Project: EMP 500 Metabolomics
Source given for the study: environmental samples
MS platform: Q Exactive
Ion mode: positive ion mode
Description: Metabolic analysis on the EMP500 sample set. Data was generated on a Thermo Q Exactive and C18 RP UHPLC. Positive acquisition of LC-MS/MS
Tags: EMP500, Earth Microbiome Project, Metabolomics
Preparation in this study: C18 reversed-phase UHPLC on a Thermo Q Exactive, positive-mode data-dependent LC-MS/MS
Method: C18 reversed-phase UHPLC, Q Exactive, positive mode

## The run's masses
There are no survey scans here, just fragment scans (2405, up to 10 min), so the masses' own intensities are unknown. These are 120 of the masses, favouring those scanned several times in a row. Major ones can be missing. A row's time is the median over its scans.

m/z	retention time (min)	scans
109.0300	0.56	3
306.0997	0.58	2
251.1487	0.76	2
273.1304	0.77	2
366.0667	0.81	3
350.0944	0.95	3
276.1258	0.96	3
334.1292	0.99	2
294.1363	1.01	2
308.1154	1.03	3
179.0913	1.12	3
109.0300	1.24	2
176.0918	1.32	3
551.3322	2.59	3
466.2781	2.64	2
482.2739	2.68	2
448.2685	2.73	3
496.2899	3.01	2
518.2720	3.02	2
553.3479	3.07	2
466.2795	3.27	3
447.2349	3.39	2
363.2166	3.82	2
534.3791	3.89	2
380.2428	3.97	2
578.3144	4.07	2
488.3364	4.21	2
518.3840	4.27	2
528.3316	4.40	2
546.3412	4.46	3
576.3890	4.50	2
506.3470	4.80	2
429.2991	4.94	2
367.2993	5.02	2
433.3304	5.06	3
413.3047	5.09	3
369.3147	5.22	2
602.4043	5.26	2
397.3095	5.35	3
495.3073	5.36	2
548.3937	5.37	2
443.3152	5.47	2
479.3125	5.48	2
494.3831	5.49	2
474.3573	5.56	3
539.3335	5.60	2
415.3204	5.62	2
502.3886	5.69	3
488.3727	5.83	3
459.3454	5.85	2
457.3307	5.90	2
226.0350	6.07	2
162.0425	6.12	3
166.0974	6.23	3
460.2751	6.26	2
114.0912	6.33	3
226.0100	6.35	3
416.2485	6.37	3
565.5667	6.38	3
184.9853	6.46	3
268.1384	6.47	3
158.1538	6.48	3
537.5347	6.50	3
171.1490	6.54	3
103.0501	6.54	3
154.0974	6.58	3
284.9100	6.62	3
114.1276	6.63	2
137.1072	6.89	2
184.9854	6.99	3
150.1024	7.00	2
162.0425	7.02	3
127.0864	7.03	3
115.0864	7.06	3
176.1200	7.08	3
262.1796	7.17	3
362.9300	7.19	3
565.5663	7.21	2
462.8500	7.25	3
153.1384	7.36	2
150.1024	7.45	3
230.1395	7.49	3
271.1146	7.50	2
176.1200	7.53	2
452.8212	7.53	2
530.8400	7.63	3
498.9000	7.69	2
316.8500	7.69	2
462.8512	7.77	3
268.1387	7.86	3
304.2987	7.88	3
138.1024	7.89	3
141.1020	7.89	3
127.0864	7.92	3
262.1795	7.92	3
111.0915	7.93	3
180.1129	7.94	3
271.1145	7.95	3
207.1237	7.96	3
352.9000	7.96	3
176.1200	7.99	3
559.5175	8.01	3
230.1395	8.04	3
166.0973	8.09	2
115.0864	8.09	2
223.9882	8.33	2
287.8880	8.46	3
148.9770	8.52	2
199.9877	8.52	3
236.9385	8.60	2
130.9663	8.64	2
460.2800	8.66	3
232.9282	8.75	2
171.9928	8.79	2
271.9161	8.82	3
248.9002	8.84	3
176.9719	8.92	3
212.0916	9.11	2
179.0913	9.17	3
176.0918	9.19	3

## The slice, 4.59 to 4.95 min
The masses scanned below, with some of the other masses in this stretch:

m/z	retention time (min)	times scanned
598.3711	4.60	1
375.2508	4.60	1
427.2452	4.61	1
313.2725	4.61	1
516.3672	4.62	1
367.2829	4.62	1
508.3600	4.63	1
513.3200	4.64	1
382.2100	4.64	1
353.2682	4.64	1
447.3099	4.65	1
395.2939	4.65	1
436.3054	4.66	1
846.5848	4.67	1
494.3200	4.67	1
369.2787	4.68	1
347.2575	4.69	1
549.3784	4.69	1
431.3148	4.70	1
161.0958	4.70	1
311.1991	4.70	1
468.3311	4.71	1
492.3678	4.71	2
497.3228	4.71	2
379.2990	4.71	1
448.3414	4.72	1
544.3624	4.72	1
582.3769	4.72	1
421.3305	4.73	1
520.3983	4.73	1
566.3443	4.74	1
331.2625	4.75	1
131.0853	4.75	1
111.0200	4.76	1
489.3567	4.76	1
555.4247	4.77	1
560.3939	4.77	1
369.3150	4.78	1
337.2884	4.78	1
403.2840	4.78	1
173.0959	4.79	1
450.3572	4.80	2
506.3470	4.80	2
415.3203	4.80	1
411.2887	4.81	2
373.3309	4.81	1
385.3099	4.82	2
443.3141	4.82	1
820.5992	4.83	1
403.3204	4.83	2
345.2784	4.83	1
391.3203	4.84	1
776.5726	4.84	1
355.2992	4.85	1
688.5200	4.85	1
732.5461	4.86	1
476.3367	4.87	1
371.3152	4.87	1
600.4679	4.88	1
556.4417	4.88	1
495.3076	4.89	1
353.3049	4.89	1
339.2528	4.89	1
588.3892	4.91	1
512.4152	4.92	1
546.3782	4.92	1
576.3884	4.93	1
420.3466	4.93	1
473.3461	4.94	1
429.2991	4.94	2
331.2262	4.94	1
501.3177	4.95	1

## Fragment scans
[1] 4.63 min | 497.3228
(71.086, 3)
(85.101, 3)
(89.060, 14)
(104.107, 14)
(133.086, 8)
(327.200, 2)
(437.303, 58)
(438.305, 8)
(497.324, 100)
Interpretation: Ion formula probably C29H46NaO5+.
Peaks: 71.086 = C5H11+; 85.101 = C6H13+; 437.303 = C27H42NaO3+ loss of C2H4O2; 497.324 = C29H46NaO5+ (precursor)

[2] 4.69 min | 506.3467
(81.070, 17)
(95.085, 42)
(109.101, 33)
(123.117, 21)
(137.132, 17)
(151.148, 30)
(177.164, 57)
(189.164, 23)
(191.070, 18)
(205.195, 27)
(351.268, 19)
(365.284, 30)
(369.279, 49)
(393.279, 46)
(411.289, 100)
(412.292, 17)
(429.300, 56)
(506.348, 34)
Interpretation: Likely formula C29H44O6 ([M+NH4]+, ion C29H48NO6+).
Peaks: 81.070 = C6H9+; 95.085 = C7H11+; 109.101 = C8H13+; 123.117 = C9H15+; 137.132 = C10H17+; 151.148 = C11H19+; 177.164 = C13H21+; 189.164 = C14H21+; 191.070 = C11H11O3+; 205.195 = C15H25+; 365.284 = C26H37O+; 369.279 = C25H37O2+ loss of C4H11NO4; 393.279 = C27H37O2+; 411.289 = C27H39O3+; 429.300 = C27H41O4+ loss of C2H7NO2; 506.348 = C29H48NO6+ (precursor)

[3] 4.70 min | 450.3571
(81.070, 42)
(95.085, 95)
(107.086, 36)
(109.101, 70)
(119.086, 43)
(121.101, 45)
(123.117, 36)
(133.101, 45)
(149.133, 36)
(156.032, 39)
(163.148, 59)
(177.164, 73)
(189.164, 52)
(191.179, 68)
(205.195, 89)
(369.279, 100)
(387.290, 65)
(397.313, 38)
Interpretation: Likely formula C27H44O4 ([M+NH4]+, ion C27H48NO4+).
Peaks: 81.070 = C6H9+; 95.085 = C7H11+; 107.086 = C8H11+; 109.101 = C8H13+; 119.086 = C9H11+; 121.101 = C9H13+; 123.117 = C9H15+; 133.101 = C10H13+; 149.133 = C11H17+; 163.148 = C12H19+; 177.164 = C13H21+; 189.164 = C14H21+; 191.179 = C14H23+; 205.195 = C15H25+; 369.279 = C25H37O2+; 387.290 = C25H39O3+

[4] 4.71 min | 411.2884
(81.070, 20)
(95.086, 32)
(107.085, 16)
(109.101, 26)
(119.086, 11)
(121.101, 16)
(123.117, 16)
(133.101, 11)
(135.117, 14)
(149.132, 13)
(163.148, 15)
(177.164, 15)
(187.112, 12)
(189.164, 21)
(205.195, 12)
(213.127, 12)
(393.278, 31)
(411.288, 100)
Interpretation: Ion formula C27H39O3+; adduct and structure open.
Peaks: 81.070 = C6H9+; 95.086 = C7H11+; 107.085 = C8H11+; 109.101 = C8H13+; 119.086 = C9H11+; 121.101 = C9H13+; 123.117 = C9H15+; 133.101 = C10H13+; 135.117 = C10H15+; 149.132 = C11H17+; 163.148 = C12H19+; 177.164 = C13H21+; 187.112 = C13H15O+; 189.164 = C14H21+; 205.195 = C15H25+; 213.127 = C15H17O+ loss of C12H22O2; 393.278 = C27H37O2+ loss of H2O; 411.288 = C27H39O3+ (precursor)

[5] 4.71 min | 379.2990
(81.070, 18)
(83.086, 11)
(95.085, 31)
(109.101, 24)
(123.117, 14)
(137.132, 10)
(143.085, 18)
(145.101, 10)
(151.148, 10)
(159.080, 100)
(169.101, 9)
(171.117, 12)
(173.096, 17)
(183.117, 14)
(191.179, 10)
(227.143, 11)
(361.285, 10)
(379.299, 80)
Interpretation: Ion formula probably C27H39O+.
Peaks: 81.070 = C6H9+; 83.086 = C6H11+; 95.085 = C7H11+; 109.101 = C8H13+; 123.117 = C9H15+; 137.132 = C10H17+; 143.085 = C11H11+; 145.101 = C11H13+; 151.148 = C11H19+; 159.080 = C11H11O+; 169.101 = C13H13+; 171.117 = C13H15+; 173.096 = C12H13O+; 183.117 = C14H15+ loss of C13H24O; 191.179 = C14H23+ loss of C13H16O; 227.143 = C16H19O+ loss of C11H20; 379.299 = C27H39O+ (precursor)

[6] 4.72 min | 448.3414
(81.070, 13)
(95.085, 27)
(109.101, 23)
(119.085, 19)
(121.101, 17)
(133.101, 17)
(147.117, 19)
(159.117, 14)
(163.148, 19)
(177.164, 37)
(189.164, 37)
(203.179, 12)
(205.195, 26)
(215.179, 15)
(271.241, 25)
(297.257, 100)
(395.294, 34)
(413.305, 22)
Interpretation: Ion formula C27H46NO4+; adduct and structure open.
Peaks: 81.070 = C6H9+; 95.085 = C7H11+; 109.101 = C8H13+; 119.085 = C9H11+; 121.101 = C9H13+; 133.101 = C10H13+; 147.117 = C11H15+; 159.117 = C12H15+; 163.148 = C12H19+; 177.164 = C13H21+; 189.164 = C14H21+; 203.179 = C15H23+; 205.195 = C15H25+; 215.179 = C16H23+; 271.241 = C20H31+ loss of C7H15NO4; 297.257 = C22H33+ loss of C5H13NO4; 395.294 = C27H39O2+ loss of 2 H2O + NH3; 413.305 = C27H41O3+ loss of H2O + NH3

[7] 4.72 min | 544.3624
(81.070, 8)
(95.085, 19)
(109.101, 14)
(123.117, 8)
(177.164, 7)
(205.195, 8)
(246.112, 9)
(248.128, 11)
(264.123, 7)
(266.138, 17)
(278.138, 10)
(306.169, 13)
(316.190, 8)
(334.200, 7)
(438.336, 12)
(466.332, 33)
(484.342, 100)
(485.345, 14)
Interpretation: Likely formula C32H49NO6 ([M+H]+, ion C32H50NO6+).
Peaks: 81.070 = C6H9+; 95.085 = C7H11+; 109.101 = C8H13+; 123.117 = C9H15+; 177.164 = C13H21+; 205.195 = C15H25+; 246.112 = C14H16NO3+; 248.128 = C14H18NO3+; 264.123 = C14H18NO4+; 266.138 = C14H20NO4+; 278.138 = C15H20NO4+; 306.169 = C17H24NO4+; 316.190 = C19H26NO3+; 334.200 = C19H28NO4+; 438.336 = C29H44NO2+ loss of C3H6O4; 466.332 = C30H44NO3+ loss of C2H6O3; 484.342 = C30H46NO4+ loss of C2H4O2

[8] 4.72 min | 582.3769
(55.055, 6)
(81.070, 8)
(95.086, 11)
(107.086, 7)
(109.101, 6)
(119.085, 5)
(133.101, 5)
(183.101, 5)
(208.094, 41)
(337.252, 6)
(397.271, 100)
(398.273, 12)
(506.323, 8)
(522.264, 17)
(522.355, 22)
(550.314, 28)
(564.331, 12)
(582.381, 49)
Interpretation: Likely formula C33H53NO6 ([M+Na]+, ion C33H53NNaO6+). This ion alone may not settle the call.
Peaks: 55.055 = C4H7+; 81.070 = C6H9+; 95.086 = C7H11+; 107.086 = C8H11+; 109.101 = C8H13+; 119.085 = C9H11+; 133.101 = C10H13+; 183.101 = C10H15O3+; 208.094 = C9H15NNaO3+; 337.252 = C24H33O+; 397.271 = C24H38NaO3+ loss of C9H15NO3; 506.323 = C30H45NNaO4+ loss of C3H8O2; 522.355 = C31H49NNaO4+ loss of C2H4O2; 582.381 = C33H53NNaO6+ (precursor)

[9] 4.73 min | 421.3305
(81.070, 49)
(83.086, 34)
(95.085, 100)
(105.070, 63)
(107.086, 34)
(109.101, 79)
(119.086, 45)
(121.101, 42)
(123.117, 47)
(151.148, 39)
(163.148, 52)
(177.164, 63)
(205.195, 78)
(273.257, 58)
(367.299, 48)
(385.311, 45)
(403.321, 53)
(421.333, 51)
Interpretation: Ion formula C26H45O4+; adduct and structure open.
Peaks: 81.070 = C6H9+; 83.086 = C6H11+; 95.085 = C7H11+; 105.070 = C8H9+; 107.086 = C8H11+; 109.101 = C8H13+; 119.086 = C9H11+; 121.101 = C9H13+; 123.117 = C9H15+; 151.148 = C11H19+; 163.148 = C12H19+; 177.164 = C13H21+; 205.195 = C15H25+; 273.257 = C20H33+ loss of C6H12O4; 367.299 = C26H39O+ loss of 3 H2O; 385.311 = C26H41O2+ loss of 2 H2O; 403.321 = C26H43O3+ loss of H2O; 421.333 = C26H45O4+ (precursor)
Structure candidates for C26H44O4 [M+H]+, most likely first: 0.13 Obeticholic acid, CCC1C(O)C2C3CCC(C(C)CCC(=O)O)C3(C)CCC2C2(C)CCC(O)CC12; 0.05 CC(CCCC(C)(C)O)C1CCC2C(=CC=C3CC(O)C(O)C(O)C3)CCCC21C; 0.82 other

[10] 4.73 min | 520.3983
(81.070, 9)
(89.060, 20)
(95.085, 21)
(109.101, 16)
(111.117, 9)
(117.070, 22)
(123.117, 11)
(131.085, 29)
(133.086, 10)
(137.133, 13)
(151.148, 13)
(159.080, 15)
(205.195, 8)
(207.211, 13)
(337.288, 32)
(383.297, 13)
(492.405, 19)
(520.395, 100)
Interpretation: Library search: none. No formula scored well. Mass differences fit CO to 492.405. Small ions: 151.148 C11H19+, 137.133 C10H17+, 131.085 C10H11+, 123.117 C9H15+, 117.070 C9H9+, 111.117 C8H15+, 109.101 C8H13+, 95.085 C7H11+, 89.060 C4H9O2+, 81.070 C6H9+.

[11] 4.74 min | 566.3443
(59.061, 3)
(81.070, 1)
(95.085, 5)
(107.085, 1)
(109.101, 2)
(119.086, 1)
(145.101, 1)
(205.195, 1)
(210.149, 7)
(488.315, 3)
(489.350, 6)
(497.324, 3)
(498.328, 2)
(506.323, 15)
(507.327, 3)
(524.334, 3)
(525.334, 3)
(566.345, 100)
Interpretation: Appears at about the same time as scan 7, and together they fit one molecule, C32H49NO6, as [M+H]+ there and [M+Na]+ here. That would make the ion C32H49NNaO6+.
Peaks: 81.070 = C6H9+; 95.085 = C7H11+; 107.085 = C8H11+; 109.101 = C8H13+; 119.086 = C9H11+; 145.101 = C11H13+; 205.195 = C15H25+; 210.149 = C12H20NO2+; 506.323 = C30H45NNaO4+ loss of C2H4O2; 524.334 = C30H47NNaO5+ loss of C2H2O; 566.345 = C32H49NNaO6+ (precursor)
Structure candidates for C32H49NO6 [M+Na]+, most likely first: 0.15 CON=C1CCC2(C)C(CCC3(C)C2C(O)CC2C(=C(CCC=C(C)C)C(=O)O)C(OC(C)=O)CC23C)C1C; 0.04 COC(=O)C(CCC=C(C)C)=C1C(OC(C)=O)CC2(C)C1CC(O)C1C3(C)CCNC(=O)C(C)C3CCC12C; 0.04 COC(=O)C(CCC=C(C)C)=C1C(OC(C)=O)CC2(C)C1CC(O)C1C3(C)CCC(=O)NC(C)C3CCC12C; 0.77 other

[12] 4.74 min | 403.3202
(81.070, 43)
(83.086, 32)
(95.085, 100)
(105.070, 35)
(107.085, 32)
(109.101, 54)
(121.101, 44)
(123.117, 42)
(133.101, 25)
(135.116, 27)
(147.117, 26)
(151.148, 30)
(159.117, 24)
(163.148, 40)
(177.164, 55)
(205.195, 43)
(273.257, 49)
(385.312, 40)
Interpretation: Ion formula C26H43O3+; adduct and structure open.
Peaks: 81.070 = C6H9+; 83.086 = C6H11+; 95.085 = C7H11+; 105.070 = C8H9+; 107.085 = C8H11+; 109.101 = C8H13+; 121.101 = C9H13+; 123.117 = C9H15+; 133.101 = C10H13+; 135.116 = C10H15+; 147.117 = C11H15+; 151.148 = C11H19+; 159.117 = C12H15+; 163.148 = C12H19+; 177.164 = C13H21+; 205.195 = C15H25+ loss of C11H18O3; 273.257 = C20H33+ loss of C6H10O3; 385.312 = C26H41O2+ loss of H2O

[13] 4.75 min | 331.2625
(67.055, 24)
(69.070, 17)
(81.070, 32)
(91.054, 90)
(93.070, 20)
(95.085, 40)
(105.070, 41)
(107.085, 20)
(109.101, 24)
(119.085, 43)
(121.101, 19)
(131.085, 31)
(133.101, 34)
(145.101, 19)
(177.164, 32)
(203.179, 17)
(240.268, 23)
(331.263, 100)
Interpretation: Likely formula C22H34O2 ([M+H]+, ion C22H35O2+). Class: Fatty Acyls.
Peaks: 67.055 = C5H7+; 69.070 = C5H9+; 81.070 = C6H9+; 91.054 = C7H7+; 93.070 = C7H9+; 95.085 = C7H11+; 105.070 = C8H9+; 107.085 = C8H11+; 109.101 = C8H13+; 119.085 = C9H11+; 121.101 = C9H13+; 131.085 = C10H11+; 133.101 = C10H13+ loss of C12H22O2; 145.101 = C11H13+ loss of C11H22O2; 177.164 = C13H21+ loss of C9H14O2; 203.179 = C15H23+ loss of C7H12O2; 331.263 = C22H35O2+ (precursor)

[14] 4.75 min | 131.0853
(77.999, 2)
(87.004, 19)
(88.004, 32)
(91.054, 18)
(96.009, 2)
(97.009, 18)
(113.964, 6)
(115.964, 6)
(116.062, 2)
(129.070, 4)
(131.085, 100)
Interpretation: Ion formula probably C10H11+.

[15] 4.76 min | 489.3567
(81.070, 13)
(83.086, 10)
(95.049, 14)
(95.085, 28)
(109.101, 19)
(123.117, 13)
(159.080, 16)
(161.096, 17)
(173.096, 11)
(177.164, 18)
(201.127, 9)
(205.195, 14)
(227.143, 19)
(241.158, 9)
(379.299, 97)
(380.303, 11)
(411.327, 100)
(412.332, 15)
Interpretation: Ion formula C30H49O5+; adduct and structure open.
Peaks: 81.070 = C6H9+; 83.086 = C6H11+; 95.049 = C6H7O+; 95.085 = C7H11+; 109.101 = C8H13+; 123.117 = C9H15+; 159.080 = C11H11O+; 161.096 = C11H13O+; 173.096 = C12H13O+; 177.164 = C13H21+; 201.127 = C14H17O+; 205.195 = C15H25+; 227.143 = C16H19O+; 241.158 = C17H21O+; 379.299 = C27H39O+; 411.327 = C28H43O2+ loss of C2H6O3

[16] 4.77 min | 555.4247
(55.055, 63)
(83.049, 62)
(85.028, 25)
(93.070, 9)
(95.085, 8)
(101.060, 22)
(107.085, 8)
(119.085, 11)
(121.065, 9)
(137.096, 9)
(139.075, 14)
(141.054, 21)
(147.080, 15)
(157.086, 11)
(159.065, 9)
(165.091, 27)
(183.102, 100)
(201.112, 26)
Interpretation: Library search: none. Candidate ion formulas, none certain: C32H59O7+ 0.86. Top candidate: [M+H]+ of C32H58O7. Under C32H59O7+: assigned product ions: 201.112 C10H17O4+, 183.102 C10H15O3+, 165.091 C10H13O2+, 159.065 C7H11O4+, 157.086 C8H13O3+, 147.080 C10H11O+, 141.054 C7H9O3+, 139.075 C8H11O2+, 137.096 C9H13O+, 121.065 C8H9O+, 119.085 C9H11+, 107.085 C8H11+, 101.060 C5H9O2+, 95.085 C7H11+, 93.070 C7H9+, 85.028 C4H5O2+, 83.049 C5H7O+, 55.055 C4H7+.

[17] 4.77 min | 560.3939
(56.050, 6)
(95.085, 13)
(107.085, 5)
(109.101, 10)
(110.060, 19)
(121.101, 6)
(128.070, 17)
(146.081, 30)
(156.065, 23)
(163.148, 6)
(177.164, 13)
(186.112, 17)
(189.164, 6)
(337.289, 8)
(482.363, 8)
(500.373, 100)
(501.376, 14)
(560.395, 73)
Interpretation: Comes out with scan 8, and the two masses fit one molecule, C33H53NO6, as [M+Na]+ there and [M+H]+ here. The ion is then C33H54NO6+.
Peaks: 56.050 = C3H6N+; 95.085 = C7H11+; 107.085 = C8H11+; 109.101 = C8H13+; 110.060 = C6H8NO+; 121.101 = C9H13+; 128.070 = C6H10NO2+; 146.081 = C6H12NO3+; 156.065 = C7H10NO3+; 163.148 = C12H19+; 177.164 = C13H21+; 186.112 = C9H16NO3+; 189.164 = C14H21+; 337.289 = C25H37+; 482.363 = C31H48NO3+ loss of C2H6O3; 500.373 = C31H50NO4+ loss of C2H4O2; 560.395 = C33H54NO6+ (precursor)

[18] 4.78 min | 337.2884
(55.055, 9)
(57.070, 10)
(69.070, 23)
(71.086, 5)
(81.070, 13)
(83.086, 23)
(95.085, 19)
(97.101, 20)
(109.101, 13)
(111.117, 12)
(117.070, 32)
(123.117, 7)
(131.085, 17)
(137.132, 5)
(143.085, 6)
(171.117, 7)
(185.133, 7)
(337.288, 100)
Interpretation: Ion formula probably C25H37+.
Peaks: 55.055 = C4H7+; 57.070 = C4H9+; 69.070 = C5H9+; 71.086 = C5H11+; 81.070 = C6H9+; 83.086 = C6H11+; 95.085 = C7H11+; 97.101 = C7H13+; 109.101 = C8H13+; 111.117 = C8H15+; 117.070 = C9H9+; 123.117 = C9H15+; 131.085 = C10H11+; 137.132 = C10H17+; 143.085 = C11H11+ loss of C14H26; 171.117 = C13H15+ loss of C12H22; 185.133 = C14H17+ loss of C11H20; 337.288 = C25H37+ (precursor)

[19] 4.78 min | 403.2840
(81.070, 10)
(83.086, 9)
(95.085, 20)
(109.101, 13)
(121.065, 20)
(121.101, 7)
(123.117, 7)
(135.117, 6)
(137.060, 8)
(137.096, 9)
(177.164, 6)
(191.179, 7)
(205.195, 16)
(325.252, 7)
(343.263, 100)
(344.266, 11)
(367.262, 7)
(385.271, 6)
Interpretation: Ion formula C25H39O4+; adduct and structure open.
Peaks: 81.070 = C6H9+; 83.086 = C6H11+; 95.085 = C7H11+; 109.101 = C8H13+; 121.065 = C8H9O+; 121.101 = C9H13+; 123.117 = C9H15+; 135.117 = C10H15+; 137.060 = C8H9O2+; 137.096 = C9H13O+; 177.164 = C13H21+; 191.179 = C14H23+; 205.195 = C15H25+ loss of C10H14O4; 325.252 = C23H33O+ loss of C2H6O3; 343.263 = C23H35O2+ loss of C2H4O2; 367.262 = C25H35O2+ loss of 2 H2O

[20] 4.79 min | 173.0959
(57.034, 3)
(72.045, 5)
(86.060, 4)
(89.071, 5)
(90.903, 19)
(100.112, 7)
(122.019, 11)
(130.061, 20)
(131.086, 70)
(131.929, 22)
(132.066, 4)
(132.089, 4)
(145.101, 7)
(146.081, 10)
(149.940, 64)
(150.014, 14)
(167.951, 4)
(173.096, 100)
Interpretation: Likely formula C12H12O ([M+H]+, ion C12H13O+).

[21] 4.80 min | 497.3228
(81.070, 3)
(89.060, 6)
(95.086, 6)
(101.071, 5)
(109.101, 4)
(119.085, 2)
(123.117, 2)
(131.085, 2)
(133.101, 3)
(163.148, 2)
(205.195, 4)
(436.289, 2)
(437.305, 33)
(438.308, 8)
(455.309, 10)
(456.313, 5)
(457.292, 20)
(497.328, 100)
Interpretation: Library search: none. No formula scored well. Small ions: 163.148 C12H19+, 133.101 C10H13+, 131.085 C10H11+, 123.117 C9H15+, 119.085 C9H11+, 109.101 C8H13+, 101.071 C4H9N2O+, 95.086 C7H11+, 89.060 C4H9O2+, 81.070 C6H9+.

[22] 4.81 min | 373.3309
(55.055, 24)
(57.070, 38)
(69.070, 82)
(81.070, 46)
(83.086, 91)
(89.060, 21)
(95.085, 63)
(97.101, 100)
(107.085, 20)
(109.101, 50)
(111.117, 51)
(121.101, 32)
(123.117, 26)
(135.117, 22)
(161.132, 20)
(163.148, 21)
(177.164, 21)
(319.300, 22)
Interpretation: [M+H]+ of C22H44O4; a weak lead is 11,14-dihydroxydocosanoic acid, CCCCCCCCC(O)CCC(O)CCCCCCCCCC(=O)O or something close to it. Class: Fatty Acyls.
Peaks: 55.055 = C4H7+; 57.070 = C4H9+; 69.070 = C5H9+; 81.070 = C6H9+; 83.086 = C6H11+; 95.085 = C7H11+; 97.101 = C7H13+; 107.085 = C8H11+; 109.101 = C8H13+; 111.117 = C8H15+; 121.101 = C9H13+; 123.117 = C9H15+; 135.117 = C10H15+; 161.132 = C12H17+; 163.148 = C12H19+; 177.164 = C13H21+; 319.300 = C22H39O+ loss of 3 H2O

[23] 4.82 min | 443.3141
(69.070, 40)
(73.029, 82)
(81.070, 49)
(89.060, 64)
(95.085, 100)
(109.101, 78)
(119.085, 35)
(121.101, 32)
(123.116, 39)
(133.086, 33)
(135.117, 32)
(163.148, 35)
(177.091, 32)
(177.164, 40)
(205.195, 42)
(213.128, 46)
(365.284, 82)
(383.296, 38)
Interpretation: Ion formula C28H43O4+; adduct and structure open.
Peaks: 69.070 = C5H9+; 73.029 = C3H5O2+; 81.070 = C6H9+; 95.085 = C7H11+; 109.101 = C8H13+; 119.085 = C9H11+; 121.101 = C9H13+; 123.116 = C9H15+; 135.117 = C10H15+; 163.148 = C12H19+; 177.091 = C11H13O2+; 177.164 = C13H21+; 205.195 = C15H25+; 213.128 = C15H17O+; 365.284 = C26H37O+ loss of C2H6O3; 383.296 = C26H39O2+ loss of C2H4O2

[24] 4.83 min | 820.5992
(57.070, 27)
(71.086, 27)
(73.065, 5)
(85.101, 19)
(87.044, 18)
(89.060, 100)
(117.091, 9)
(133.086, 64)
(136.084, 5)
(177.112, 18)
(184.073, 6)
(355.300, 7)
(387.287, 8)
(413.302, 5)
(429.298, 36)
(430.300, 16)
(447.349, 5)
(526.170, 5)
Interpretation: Likely formula C40H82O15 ([M+NH4]+, ion C40H86NO15+).
Peaks: 57.070 = C4H9+; 71.086 = C5H11+; 73.065 = C4H9O+; 85.101 = C6H13+; 87.044 = C4H7O2+; 89.060 = C4H9O2+; 117.091 = C6H13O2+; 133.086 = C6H13O3+; 177.112 = C8H17O4+; 355.300 = C25H39O+; 387.287 = C25H39O3+; 429.298 = C27H41O4+

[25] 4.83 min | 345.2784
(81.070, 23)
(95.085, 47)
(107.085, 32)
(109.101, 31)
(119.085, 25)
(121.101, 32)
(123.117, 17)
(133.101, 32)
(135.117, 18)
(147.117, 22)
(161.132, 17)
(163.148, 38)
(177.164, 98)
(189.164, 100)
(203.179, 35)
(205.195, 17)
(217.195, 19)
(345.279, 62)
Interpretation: Ion formula C23H37O2+; adduct and structure open.
Peaks: 81.070 = C6H9+; 95.085 = C7H11+; 107.085 = C8H11+; 109.101 = C8H13+; 119.085 = C9H11+; 121.101 = C9H13+; 123.117 = C9H15+; 133.101 = C10H13+; 135.117 = C10H15+; 147.117 = C11H15+ loss of C12H22O2; 161.132 = C12H17+ loss of C11H20O2; 163.148 = C12H19+ loss of C11H18O2; 177.164 = C13H21+ loss of C10H16O2; 189.164 = C14H21+ loss of C9H16O2; 203.179 = C15H23+ loss of C8H14O2; 205.195 = C15H25+ loss of C8H12O2; 217.195 = C16H25+ loss of C7H12O2; 345.279 = C23H37O2+ (precursor)

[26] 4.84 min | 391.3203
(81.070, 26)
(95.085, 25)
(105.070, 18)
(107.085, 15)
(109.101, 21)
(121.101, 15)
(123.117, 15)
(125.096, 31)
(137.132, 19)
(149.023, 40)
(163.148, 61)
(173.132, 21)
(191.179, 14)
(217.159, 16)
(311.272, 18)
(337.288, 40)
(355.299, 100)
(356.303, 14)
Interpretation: Likely formula C25H42O3 ([M+H]+, ion C25H43O3+).
Peaks: 81.070 = C6H9+; 95.085 = C7H11+; 105.070 = C8H9+; 107.085 = C8H11+; 109.101 = C8H13+; 121.101 = C9H13+; 123.117 = C9H15+; 125.096 = C8H13O+; 137.132 = C10H17+; 163.148 = C12H19+; 173.132 = C13H17+; 191.179 = C14H23+; 217.159 = C15H21O+ loss of C10H22O2; 311.272 = C23H35+; 337.288 = C25H37+ loss of 3 H2O; 355.299 = C25H39O+ loss of 2 H2O

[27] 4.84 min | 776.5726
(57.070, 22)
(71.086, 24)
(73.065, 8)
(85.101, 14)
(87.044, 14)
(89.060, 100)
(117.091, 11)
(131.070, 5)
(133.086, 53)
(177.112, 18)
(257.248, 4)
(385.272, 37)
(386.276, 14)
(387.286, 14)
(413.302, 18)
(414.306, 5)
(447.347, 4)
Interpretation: Likely formula C38H78O14 ([M+NH4]+, ion C38H82NO14+). Class: Organooxygen compounds.
Peaks: 57.070 = C4H9+; 71.086 = C5H11+; 73.065 = C4H9O+; 85.101 = C6H13+; 87.044 = C4H7O2+; 89.060 = C4H9O2+; 117.091 = C6H13O2+; 131.070 = C6H11O3+; 133.086 = C6H13O3+; 177.112 = C8H17O4+; 257.248 = C16H33O2+; 385.272 = C25H37O3+
Structure candidates for C38H78O14 [M+NH4]+, most likely first: 0.47 CCCCCCCCCCCCOCCOCCOCCOCCOCCOCCOCCOCCOCCOCCOCCOCCOCCO; 0.53 other

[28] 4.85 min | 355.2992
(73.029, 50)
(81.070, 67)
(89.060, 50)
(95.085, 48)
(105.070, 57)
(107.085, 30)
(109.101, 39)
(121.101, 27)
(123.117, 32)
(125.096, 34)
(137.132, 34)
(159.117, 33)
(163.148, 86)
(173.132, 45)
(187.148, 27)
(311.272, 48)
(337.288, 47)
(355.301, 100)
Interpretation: Comes out with scan 26, and the two masses fit one molecule, C25H42O3, as [M+H]+ there and [M+H-2H2O]+ here. The ion is then C25H39O+.
Peaks: 81.070 = C6H9+; 95.085 = C7H11+; 105.070 = C8H9+; 107.085 = C8H11+; 109.101 = C8H13+; 121.101 = C9H13+; 123.117 = C9H15+; 125.096 = C8H13O+; 137.132 = C10H17+; 159.117 = C12H15+ loss of C13H24O; 163.148 = C12H19+ loss of C13H20O; 173.132 = C13H17+ loss of C12H22O; 187.148 = C14H19+ loss of C11H20O; 311.272 = C23H35+ loss of C2H4O; 337.288 = C25H37+ loss of H2O; 355.301 = C25H39O+ (precursor)

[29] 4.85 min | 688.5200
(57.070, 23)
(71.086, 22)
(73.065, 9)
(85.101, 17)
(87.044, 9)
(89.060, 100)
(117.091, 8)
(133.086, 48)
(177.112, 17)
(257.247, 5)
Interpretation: [M+NH4]+ of C34H70O12; a weak lead is CCCCCCCCCCCCOCCOCCOCCOCCOCCOCCOCCOCCOCCOCCOCCO or something close to it. Class: Organooxygen compounds.
Peaks: 57.070 = C4H9+; 71.086 = C5H11+; 73.065 = C4H9O+; 85.101 = C6H13+; 87.044 = C4H7O2+; 89.060 = C4H9O2+; 117.091 = C6H13O2+; 133.086 = C6H13O3+; 177.112 = C8H17O4+; 257.247 = C16H33O2+

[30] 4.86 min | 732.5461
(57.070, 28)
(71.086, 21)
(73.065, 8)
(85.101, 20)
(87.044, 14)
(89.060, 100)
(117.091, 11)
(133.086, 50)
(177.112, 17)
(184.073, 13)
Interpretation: Likely formula C36H74O13 ([M+NH4]+, ion C36H78NO13+). Class: Organooxygen compounds.
Peaks: 57.070 = C4H9+; 71.086 = C5H11+; 73.065 = C4H9O+; 85.101 = C6H13+; 87.044 = C4H7O2+; 89.060 = C4H9O2+; 117.091 = C6H13O2+; 133.086 = C6H13O3+; 177.112 = C8H17O4+
Structure candidates for C36H74O13 [M+NH4]+, most likely first: 0.46 CCCCCCCCCCCCOCCOCCOCCOCCOCCOCCOCCOCCOCCOCCOCCOCCO; 0.54 other

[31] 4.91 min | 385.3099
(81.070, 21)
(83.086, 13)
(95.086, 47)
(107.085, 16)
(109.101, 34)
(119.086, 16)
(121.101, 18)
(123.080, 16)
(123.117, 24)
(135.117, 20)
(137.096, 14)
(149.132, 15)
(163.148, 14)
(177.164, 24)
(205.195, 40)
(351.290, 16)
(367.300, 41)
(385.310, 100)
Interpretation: Ion formula C26H41O2+; adduct and structure open.
Peaks: 81.070 = C6H9+; 83.086 = C6H11+; 95.086 = C7H11+; 107.085 = C8H11+; 109.101 = C8H13+; 119.086 = C9H11+; 121.101 = C9H13+; 123.080 = C8H11O+; 123.117 = C9H15+; 135.117 = C10H15+; 137.096 = C9H13O+; 149.132 = C11H17+; 163.148 = C12H19+; 177.164 = C13H21+; 205.195 = C15H25+ loss of C11H16O2; 367.300 = C26H39O+ loss of H2O; 385.310 = C26H41O2+ (precursor)

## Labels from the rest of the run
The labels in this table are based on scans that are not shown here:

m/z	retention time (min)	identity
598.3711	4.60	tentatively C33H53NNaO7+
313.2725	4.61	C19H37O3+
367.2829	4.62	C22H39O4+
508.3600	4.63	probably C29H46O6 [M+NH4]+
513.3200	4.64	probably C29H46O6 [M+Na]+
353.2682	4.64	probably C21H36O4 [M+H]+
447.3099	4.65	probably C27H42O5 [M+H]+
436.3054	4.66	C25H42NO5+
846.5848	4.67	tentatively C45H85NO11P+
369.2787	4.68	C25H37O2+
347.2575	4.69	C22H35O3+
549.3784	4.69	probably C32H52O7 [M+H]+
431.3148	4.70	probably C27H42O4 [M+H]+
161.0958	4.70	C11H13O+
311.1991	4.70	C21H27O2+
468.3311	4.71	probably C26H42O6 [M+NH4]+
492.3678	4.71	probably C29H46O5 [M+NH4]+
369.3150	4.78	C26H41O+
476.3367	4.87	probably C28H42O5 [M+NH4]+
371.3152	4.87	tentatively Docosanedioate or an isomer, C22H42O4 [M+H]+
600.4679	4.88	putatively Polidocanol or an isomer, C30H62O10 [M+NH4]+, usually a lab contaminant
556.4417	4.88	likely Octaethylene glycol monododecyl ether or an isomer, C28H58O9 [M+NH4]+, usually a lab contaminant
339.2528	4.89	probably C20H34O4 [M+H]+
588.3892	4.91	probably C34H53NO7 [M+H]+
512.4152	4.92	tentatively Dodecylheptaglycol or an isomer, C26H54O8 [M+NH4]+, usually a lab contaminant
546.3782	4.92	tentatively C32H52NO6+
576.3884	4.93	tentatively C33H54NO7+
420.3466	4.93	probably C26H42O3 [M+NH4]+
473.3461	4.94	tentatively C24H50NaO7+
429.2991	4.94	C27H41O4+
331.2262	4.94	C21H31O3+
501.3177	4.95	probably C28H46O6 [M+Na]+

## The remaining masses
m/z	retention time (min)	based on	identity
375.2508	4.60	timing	probably [M+Na]+ of the molecule that gives 353.2682 (C21H36O4)
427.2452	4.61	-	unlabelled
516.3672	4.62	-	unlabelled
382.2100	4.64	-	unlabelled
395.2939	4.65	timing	probably [M+H-2H2O]+ of the molecule that gives 431.3148 (C27H42O4)
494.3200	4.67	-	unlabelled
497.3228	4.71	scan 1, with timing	probably [M+Na]+ of the molecule that gives 492.3678 (C29H46O5)
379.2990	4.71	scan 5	tentatively C27H39O+
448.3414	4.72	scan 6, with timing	probably [M+NH4]+ of the molecule that gives 431.3148 (C27H42O4)
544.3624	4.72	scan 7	probably C32H49NO6 [M+H]+
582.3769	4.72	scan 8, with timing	probably [M+Na]+ of the molecule that gives 560.3939 (C33H53NO6)
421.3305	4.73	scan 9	C26H45O4+
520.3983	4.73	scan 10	unlabelled
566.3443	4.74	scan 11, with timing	probably [M+Na]+ of the molecule that gives 544.3624 (C32H49NO6)
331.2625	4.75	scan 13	probably C22H34O2 [M+H]+
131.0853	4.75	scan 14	tentatively C10H11+
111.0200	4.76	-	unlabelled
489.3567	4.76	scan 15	C30H49O5+
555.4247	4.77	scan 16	unlabelled
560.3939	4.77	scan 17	probably C33H53NO6 [M+H]+
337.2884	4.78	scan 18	tentatively C25H37+
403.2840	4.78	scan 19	C25H39O4+
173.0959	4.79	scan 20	probably C12H12O [M+H]+
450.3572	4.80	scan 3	probably C27H44O4 [M+NH4]+
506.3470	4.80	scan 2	probably C29H44O6 [M+NH4]+
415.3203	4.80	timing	probably [M+H-H2O]+ of the molecule that gives 450.3572 (C27H44O4)
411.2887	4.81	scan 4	C27H39O3+
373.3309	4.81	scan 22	tentatively 11,14-dihydroxydocosanoic acid or an isomer, C22H44O4 [M+H]+
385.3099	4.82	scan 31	C26H41O2+
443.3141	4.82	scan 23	C28H43O4+
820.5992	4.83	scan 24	probably C40H82O15 [M+NH4]+, in a PEG-type series, so probably a contaminant
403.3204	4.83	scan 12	C26H43O3+
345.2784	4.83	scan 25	C23H37O2+
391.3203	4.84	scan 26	probably C25H42O3 [M+H]+
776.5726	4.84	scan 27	probably C38H78O14 [M+NH4]+, in a PEG-type series, so probably a contaminant
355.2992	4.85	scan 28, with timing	probably [M+H-2H2O]+ of the molecule that gives 391.3203 (C25H42O3)
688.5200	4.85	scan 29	tentatively CCCCCCCCCCCCOCCOCCOCCOCCOCCOCCOCCOCCOCCOCCOCCO or an isomer, C34H70O12 [M+NH4]+, usually a lab contaminant
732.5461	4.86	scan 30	probably C36H74O13 [M+NH4]+, in a PEG-type series, so probably a contaminant
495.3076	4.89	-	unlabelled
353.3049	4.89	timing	probably [M+H-H2O]+ of the molecule that gives 371.3152 (tentatively Docosanedioate or an isomer)

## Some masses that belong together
- At 4.64 min, 2 masses probably come from one molecule, C21H36O4: 353.2682 [M+H]+ and 375.2508 [M+Na]+.
- At 4.70 min, 3 masses probably come from one molecule, C27H42O4: 431.3148 [M+H]+, 448.3414 [M+NH4]+ and 395.2939 [M+H-2H2O]+.
- At 4.71 min, 2 masses probably come from one molecule, C29H46O5: 492.3678 [M+NH4]+ and 497.3228 [M+Na]+.
- At 4.72 min, 2 masses probably come from one molecule, C32H49NO6: 544.3624 [M+H]+ and 566.3443 [M+Na]+.
- At 4.77 min, 2 masses probably come from one molecule, C33H53NO6: 560.3939 [M+H]+ and 582.3769 [M+Na]+.
- At 4.80 min, 2 masses probably come from one molecule, C27H44O4: 450.3572 [M+NH4]+ and 415.3203 [M+H-H2O]+.
- At 4.84 min, 2 masses probably come from one molecule, C25H42O3: 391.3203 [M+H]+ and 355.2992 [M+H-2H2O]+.
- At 4.87 min, 2 masses probably come from one molecule, tentatively Docosanedioate or an isomer (C22H42O4): 371.3152 [M+H]+ and 353.3049 [M+H-H2O]+.